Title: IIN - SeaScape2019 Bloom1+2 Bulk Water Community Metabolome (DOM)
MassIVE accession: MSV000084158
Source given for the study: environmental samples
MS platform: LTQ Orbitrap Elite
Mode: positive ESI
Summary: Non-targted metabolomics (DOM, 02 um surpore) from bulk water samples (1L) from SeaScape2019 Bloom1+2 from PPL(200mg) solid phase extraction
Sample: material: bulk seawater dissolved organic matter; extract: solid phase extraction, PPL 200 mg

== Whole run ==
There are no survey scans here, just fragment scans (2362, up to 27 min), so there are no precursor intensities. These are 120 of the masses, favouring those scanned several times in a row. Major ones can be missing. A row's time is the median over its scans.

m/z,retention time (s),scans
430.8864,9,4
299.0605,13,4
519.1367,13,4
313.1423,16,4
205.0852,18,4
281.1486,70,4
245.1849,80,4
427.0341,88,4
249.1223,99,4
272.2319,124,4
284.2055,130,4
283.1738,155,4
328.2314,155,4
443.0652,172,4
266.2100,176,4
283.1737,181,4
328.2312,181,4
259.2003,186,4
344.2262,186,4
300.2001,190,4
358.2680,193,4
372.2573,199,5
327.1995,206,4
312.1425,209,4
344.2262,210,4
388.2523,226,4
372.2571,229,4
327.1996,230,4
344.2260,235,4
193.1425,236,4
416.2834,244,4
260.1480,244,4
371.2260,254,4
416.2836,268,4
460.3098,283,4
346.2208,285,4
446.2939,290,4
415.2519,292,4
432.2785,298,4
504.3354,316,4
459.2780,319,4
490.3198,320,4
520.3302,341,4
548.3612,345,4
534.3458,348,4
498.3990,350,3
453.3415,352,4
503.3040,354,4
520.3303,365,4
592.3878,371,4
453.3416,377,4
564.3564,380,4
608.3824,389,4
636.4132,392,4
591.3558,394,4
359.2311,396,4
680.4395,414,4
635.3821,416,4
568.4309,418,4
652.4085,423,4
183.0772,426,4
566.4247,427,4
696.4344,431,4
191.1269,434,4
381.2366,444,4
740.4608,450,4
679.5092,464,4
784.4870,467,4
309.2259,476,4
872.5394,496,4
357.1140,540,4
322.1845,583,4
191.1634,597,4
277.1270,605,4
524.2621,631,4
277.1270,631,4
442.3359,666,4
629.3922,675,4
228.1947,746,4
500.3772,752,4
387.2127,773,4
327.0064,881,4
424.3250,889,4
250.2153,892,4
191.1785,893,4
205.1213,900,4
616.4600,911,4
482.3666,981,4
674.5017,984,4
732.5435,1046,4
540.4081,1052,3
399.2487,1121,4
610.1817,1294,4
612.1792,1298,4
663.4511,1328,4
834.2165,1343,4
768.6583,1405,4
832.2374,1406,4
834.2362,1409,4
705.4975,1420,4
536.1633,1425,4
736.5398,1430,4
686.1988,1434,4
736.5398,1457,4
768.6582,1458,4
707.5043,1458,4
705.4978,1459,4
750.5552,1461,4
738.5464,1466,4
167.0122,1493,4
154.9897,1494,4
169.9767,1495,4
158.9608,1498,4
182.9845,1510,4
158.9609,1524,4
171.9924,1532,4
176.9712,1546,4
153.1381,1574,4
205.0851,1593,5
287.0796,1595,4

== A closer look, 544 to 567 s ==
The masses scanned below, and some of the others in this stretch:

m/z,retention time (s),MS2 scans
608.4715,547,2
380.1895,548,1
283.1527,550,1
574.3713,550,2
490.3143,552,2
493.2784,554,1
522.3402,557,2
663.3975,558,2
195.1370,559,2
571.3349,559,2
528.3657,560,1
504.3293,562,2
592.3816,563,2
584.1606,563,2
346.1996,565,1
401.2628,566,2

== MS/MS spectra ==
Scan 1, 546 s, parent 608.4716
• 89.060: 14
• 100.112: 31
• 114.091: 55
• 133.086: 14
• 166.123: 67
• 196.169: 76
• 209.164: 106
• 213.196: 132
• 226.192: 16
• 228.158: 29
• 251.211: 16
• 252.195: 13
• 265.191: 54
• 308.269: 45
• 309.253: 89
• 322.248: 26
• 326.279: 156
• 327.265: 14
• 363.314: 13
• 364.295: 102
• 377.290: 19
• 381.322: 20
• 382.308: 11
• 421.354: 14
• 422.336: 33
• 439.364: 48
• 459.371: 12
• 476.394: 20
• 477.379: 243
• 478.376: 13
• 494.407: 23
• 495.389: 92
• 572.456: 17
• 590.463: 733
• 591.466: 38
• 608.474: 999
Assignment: Ion C33H62N5O5+, likely [M+H]+ of C33H61N5O5; structure open. Class: Lactams.
Peaks:
608.474 C33H62N5O5+ precursor
590.463 C33H60N5O4+ loss of H2O
495.389 C27H51N4O4+
477.379 C27H49N4O3+
439.364 C24H47N4O3+
422.336 C24H44N3O3+
364.295 C21H38N3O2+
326.279 C18H36N3O2+
309.253 C18H33N2O2+
308.269 C18H34N3O+
265.191 C15H25N2O2+
213.196 C12H25N2O+
209.164 C12H21N2O+
196.169 C12H22NO+
166.123 C10H16NO+
114.091 C6H12NO+
100.112 C6H14N+

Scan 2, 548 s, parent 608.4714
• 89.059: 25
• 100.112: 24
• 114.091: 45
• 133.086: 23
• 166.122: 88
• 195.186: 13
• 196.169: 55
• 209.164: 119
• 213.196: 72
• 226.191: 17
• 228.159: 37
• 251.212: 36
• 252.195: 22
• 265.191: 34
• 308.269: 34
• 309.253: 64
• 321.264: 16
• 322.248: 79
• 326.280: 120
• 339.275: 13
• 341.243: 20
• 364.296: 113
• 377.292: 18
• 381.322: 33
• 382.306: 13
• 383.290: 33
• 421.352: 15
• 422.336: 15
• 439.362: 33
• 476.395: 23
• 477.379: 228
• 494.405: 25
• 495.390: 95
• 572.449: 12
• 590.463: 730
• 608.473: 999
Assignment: Ion C33H62N5O5+, likely [M+H]+ of C33H61N5O5; structure open.
Peaks:
608.473 C33H62N5O5+ precursor
590.463 C33H60N5O4+ loss of H2O
495.390 C27H51N4O4+
477.379 C27H49N4O3+
439.362 C24H47N4O3+
383.290 C21H39N2O4+
381.322 C21H41N4O2+
364.296 C21H38N3O2+
326.280 C18H36N3O2+
322.248 C18H32N3O2+
309.253 C18H33N2O2+
308.269 C18H34N3O+
265.191 C15H25N2O2+
251.212 C15H27N2O+
228.159 C12H22NO3+
213.196 C12H25N2O+
209.164 C12H21N2O+
196.169 C12H22NO+
166.122 C10H16NO+
114.091 C6H12NO+

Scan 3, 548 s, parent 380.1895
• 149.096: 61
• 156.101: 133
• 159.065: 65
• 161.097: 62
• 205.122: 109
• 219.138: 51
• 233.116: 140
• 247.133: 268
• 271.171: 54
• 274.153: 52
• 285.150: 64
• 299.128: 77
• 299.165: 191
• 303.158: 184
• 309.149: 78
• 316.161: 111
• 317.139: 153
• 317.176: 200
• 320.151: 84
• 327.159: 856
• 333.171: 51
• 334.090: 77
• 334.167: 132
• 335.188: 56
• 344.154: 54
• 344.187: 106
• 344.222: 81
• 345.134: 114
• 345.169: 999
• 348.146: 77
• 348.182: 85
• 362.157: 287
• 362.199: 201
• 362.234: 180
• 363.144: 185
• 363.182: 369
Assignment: Tentative composition C16H30NO9+. This ion alone may not settle the call.

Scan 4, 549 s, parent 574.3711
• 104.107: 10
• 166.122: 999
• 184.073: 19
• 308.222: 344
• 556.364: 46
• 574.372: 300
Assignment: Tentative composition C33H52NO7+. This ion alone may not settle the call.
Peaks:
574.372 C33H52NO7+ precursor
308.222 C18H30NO3+
166.122 C10H16NO+

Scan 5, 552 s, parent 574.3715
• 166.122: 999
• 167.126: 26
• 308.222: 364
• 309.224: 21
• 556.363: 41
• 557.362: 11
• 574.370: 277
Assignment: Tentative composition C33H52NO7+. This ion alone may not settle the call.
Peaks:
574.370 C33H52NO7+ precursor
556.363 C33H50NO6+ loss of H2O
308.222 C18H30NO3+
166.122 C10H16NO+

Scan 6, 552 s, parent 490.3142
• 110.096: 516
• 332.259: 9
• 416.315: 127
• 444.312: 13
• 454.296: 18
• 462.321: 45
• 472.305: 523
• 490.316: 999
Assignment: The ion is C28H44NO6+.
Peaks:
490.316 C28H44NO6+ precursor
472.305 C28H42NO5+ loss of H2O
462.321 C27H44NO5+ loss of CO
416.315 C26H42NO3+ loss of C2H2O3
110.096 C7H12N+
Possible structures for C28H43NO6 [M+H]+ (probability):
Borrelidin, CC1CC(C)CC(C)C(O)C(C#N)=CC=CCC(C2CCCC2C(=O)O)OC(=O)CC(O)C(C)C1 (0.14)
not listed (0.86)

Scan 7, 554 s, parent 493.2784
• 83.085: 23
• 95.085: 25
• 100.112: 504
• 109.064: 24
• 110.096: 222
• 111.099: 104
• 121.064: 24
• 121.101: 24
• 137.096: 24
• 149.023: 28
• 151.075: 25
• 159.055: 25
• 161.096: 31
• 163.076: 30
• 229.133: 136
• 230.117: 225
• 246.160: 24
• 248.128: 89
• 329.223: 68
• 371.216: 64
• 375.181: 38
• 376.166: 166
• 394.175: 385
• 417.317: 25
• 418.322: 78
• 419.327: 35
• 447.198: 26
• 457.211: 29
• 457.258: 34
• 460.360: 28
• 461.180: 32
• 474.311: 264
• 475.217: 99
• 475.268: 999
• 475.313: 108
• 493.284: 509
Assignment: Tentative formulas, best first: C28H37N4O4+ 0.53. The first would be C28H36N4O4 as [M+H]+. If C28H37N4O4+: assigned product ions: 475.268 C28H35N4O3+, 394.175 C22H24N3O4+, 376.166 C22H22N3O3+, 248.128 C14H18NO3+, 230.117 C14H16NO2+, 229.133 C14H17N2O+, 110.096 C7H12N+, 100.112 C6H14N+. Losses from the precursor: H2O to 475.268.

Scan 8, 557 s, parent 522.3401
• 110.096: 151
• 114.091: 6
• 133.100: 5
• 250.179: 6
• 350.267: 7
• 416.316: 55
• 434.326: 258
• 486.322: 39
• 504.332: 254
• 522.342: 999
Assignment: Tentative composition C29H48NO7+.
Peaks:
522.342 C29H48NO7+ precursor
504.332 C29H46NO6+ loss of H2O
486.322 C29H44NO5+ loss of 2 H2O
434.326 C26H44NO4+ loss of C3H4O3
416.316 C26H42NO3+
110.096 C7H12N+

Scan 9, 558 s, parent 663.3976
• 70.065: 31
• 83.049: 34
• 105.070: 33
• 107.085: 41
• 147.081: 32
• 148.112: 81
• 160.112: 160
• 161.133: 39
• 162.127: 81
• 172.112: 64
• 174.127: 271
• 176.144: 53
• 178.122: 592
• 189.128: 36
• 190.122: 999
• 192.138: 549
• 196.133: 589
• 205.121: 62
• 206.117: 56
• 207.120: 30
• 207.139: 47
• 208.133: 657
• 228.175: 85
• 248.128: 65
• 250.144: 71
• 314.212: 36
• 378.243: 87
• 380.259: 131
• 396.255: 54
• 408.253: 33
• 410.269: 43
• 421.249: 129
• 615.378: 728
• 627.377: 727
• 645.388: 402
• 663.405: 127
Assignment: Tentative composition C39H55N2O7+.
Peaks:
663.405 C39H55N2O7+ precursor
645.388 C39H53N2O6+ loss of H2O
627.377 C39H51N2O5+ loss of 2 H2O
615.378 C38H51N2O5+ loss of CH4O2
410.269 C26H36NO3+
248.128 C14H18NO3+
228.175 C16H22N+
208.133 C12H18NO2+
207.139 C13H19O2+
206.117 C12H16NO2+
205.121 C13H17O2+
196.133 C11H18NO2+
192.138 C12H18NO+
190.122 C12H16NO+
178.122 C11H16NO+
176.144 C12H18N+
174.127 C12H16N+
172.112 C12H14N+
162.127 C11H16N+
160.112 C11H14N+
148.112 C10H14N+
107.085 C8H11+

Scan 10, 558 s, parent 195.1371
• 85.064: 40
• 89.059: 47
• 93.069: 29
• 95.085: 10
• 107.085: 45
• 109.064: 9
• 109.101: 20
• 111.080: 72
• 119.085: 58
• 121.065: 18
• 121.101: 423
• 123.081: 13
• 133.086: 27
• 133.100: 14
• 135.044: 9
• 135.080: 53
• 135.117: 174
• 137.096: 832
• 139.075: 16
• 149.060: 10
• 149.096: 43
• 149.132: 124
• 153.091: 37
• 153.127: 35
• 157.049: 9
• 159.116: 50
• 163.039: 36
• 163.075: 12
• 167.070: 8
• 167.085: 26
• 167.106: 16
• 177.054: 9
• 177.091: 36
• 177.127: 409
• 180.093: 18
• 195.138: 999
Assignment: The ion is C12H19O2+.
Peaks:
195.138 C12H19O2+ precursor
177.127 C12H17O+ loss of H2O
159.116 C12H15+ loss of 2 H2O
153.127 C10H17O+ loss of C2H2O
153.091 C9H13O2+ loss of C3H6
149.132 C11H17+ loss of CH2O2
149.096 C10H13O+ loss of C2H6O
137.096 C9H13O+ loss of C3H6O
135.117 C10H15+ loss of C2H4O2
135.080 C9H11O+ loss of C3H8O
121.101 C9H13+ loss of C3H6O2
119.085 C9H11+ loss of C3H8O2
111.080 C7H11O+ loss of C5H8O
107.085 C8H11+ loss of C4H8O2
85.064 C5H9O+

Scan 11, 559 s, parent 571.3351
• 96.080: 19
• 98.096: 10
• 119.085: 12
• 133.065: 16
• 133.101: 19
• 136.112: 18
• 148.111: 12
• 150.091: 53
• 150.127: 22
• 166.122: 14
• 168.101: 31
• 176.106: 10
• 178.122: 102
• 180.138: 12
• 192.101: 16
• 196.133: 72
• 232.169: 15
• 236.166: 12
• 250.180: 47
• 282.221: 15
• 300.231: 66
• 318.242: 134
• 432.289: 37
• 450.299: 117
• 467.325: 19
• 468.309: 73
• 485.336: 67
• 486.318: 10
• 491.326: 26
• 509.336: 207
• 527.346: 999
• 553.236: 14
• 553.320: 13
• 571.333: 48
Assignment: Ion C32H47N2O7+, likely [M+H]+ of C32H46N2O7; structure open. This scan alone may not settle the call.
Peaks:
571.333 C32H47N2O7+ precursor
527.346 C31H47N2O5+ loss of CO2
509.336 C31H45N2O4+ loss of CH2O3
485.336 C29H45N2O4+ loss of C3H2O3
468.309 C29H42NO4+
450.299 C29H40NO3+
318.242 C20H32NO2+
300.231 C20H30NO+
250.180 C15H24NO2+
196.133 C11H18NO2+
178.122 C11H16NO+
150.091 C9H12NO+

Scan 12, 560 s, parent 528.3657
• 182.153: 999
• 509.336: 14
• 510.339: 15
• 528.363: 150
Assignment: Tentative composition C32H50NO5+.
Peaks:
528.363 C32H50NO5+ precursor
182.153 C11H20NO+

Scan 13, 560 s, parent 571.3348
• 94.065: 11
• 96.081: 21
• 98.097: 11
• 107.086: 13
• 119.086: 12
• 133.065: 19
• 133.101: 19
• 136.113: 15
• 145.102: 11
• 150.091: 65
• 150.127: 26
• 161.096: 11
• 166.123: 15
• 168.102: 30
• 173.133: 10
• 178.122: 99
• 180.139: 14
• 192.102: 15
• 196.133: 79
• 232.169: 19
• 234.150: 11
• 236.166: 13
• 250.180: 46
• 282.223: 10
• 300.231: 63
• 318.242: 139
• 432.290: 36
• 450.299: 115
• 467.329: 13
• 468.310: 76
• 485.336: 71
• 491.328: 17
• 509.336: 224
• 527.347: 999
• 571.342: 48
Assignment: Ion C32H47N2O7+, likely [M+H]+ of C32H46N2O7; structure open.
Peaks:
571.342 C32H47N2O7+ precursor
527.347 C31H47N2O5+ loss of CO2
509.336 C31H45N2O4+ loss of CH2O3
485.336 C29H45N2O4+ loss of C3H2O3
468.310 C29H42NO4+
450.299 C29H40NO3+
318.242 C20H32NO2+
300.231 C20H30NO+
250.180 C15H24NO2+
196.133 C11H18NO2+
178.122 C11H16NO+
150.091 C9H12NO+

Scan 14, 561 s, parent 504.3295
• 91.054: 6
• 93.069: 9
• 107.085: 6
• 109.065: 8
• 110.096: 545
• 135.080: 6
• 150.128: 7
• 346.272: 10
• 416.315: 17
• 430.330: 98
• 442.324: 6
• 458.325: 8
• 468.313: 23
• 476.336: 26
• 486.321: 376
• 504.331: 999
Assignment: The ion is C29H46NO6+.
Peaks:
504.331 C29H46NO6+ precursor
486.321 C29H44NO5+ loss of H2O
476.336 C28H46NO5+ loss of CO
430.330 C27H44NO3+ loss of C2H2O3
110.096 C7H12N+

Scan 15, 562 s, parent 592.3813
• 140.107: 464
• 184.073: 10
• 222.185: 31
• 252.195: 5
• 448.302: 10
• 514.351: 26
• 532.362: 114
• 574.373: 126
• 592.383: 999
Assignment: The ion is C33H54NO8+.
Peaks:
592.383 C33H54NO8+ precursor
574.373 C33H52NO7+ loss of H2O
532.362 C31H50NO6+ loss of C2H4O2
514.351 C31H48NO5+ loss of C2H6O3
222.185 C14H24NO+
140.107 C8H14NO+

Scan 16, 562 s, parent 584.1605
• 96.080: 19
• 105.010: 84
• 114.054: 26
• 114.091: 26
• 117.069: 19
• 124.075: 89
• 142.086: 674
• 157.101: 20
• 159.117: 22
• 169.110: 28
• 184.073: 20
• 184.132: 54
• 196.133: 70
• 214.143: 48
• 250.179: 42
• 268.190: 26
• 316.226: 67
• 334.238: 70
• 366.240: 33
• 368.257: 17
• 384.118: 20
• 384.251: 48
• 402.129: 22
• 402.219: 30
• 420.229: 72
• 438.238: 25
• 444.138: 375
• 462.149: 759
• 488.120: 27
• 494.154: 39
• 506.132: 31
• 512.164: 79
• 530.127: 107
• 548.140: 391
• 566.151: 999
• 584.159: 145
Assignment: Losses from the precursor: H2O to 566.151, 2 H2O to 548.140. Low-mass fragments fit 142.086 C7H12NO2+, 124.075 C7H10NO+.

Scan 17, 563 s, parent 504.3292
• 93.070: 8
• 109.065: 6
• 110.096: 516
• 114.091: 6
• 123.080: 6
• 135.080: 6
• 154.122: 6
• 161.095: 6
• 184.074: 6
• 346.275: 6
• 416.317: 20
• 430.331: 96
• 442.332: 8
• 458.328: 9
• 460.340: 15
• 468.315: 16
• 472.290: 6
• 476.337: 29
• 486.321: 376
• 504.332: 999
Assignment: The ion is C29H46NO6+.
Peaks:
504.332 C29H46NO6+ precursor
486.321 C29H44NO5+ loss of H2O
476.337 C28H46NO5+ loss of CO
430.331 C27H44NO3+ loss of C2H2O3
110.096 C7H12N+

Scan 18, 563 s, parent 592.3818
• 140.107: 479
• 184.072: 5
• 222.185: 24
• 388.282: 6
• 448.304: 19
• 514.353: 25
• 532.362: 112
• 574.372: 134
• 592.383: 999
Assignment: The ion is C33H54NO8+.
Peaks:
592.383 C33H54NO8+ precursor
574.372 C33H52NO7+ loss of H2O
532.362 C31H50NO6+ loss of C2H4O2
514.353 C31H48NO5+ loss of C2H6O3
222.185 C14H24NO+
140.107 C8H14NO+

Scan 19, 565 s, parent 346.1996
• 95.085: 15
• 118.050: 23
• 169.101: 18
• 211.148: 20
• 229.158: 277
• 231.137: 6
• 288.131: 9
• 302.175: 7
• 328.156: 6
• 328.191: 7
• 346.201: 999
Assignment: The ion is C20H28NO4+.
Peaks:
346.201 C20H28NO4+ precursor
229.158 C16H21O+
211.148 C16H19+
169.101 C13H13+
118.050 C4H8NO3+
95.085 C7H11+

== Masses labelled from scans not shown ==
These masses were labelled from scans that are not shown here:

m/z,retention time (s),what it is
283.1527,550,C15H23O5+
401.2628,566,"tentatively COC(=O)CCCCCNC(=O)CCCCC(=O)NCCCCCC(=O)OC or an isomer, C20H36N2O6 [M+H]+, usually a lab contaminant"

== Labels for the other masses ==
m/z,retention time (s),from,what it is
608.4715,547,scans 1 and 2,probably C33H61N5O5 [M+H]+
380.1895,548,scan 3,tentatively C16H30NO9+
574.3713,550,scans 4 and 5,tentatively C33H52NO7+
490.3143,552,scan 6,C28H44NO6+
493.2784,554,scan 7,not assigned
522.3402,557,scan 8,tentatively C29H48NO7+
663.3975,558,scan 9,tentatively C39H55N2O7+
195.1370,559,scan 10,C12H19O2+
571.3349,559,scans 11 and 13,probably C32H46N2O7 [M+H]+
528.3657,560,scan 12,tentatively C32H50NO5+
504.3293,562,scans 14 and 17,C29H46NO6+
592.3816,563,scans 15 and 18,C33H54NO8+
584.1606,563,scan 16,not assigned
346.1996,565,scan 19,C20H28NO4+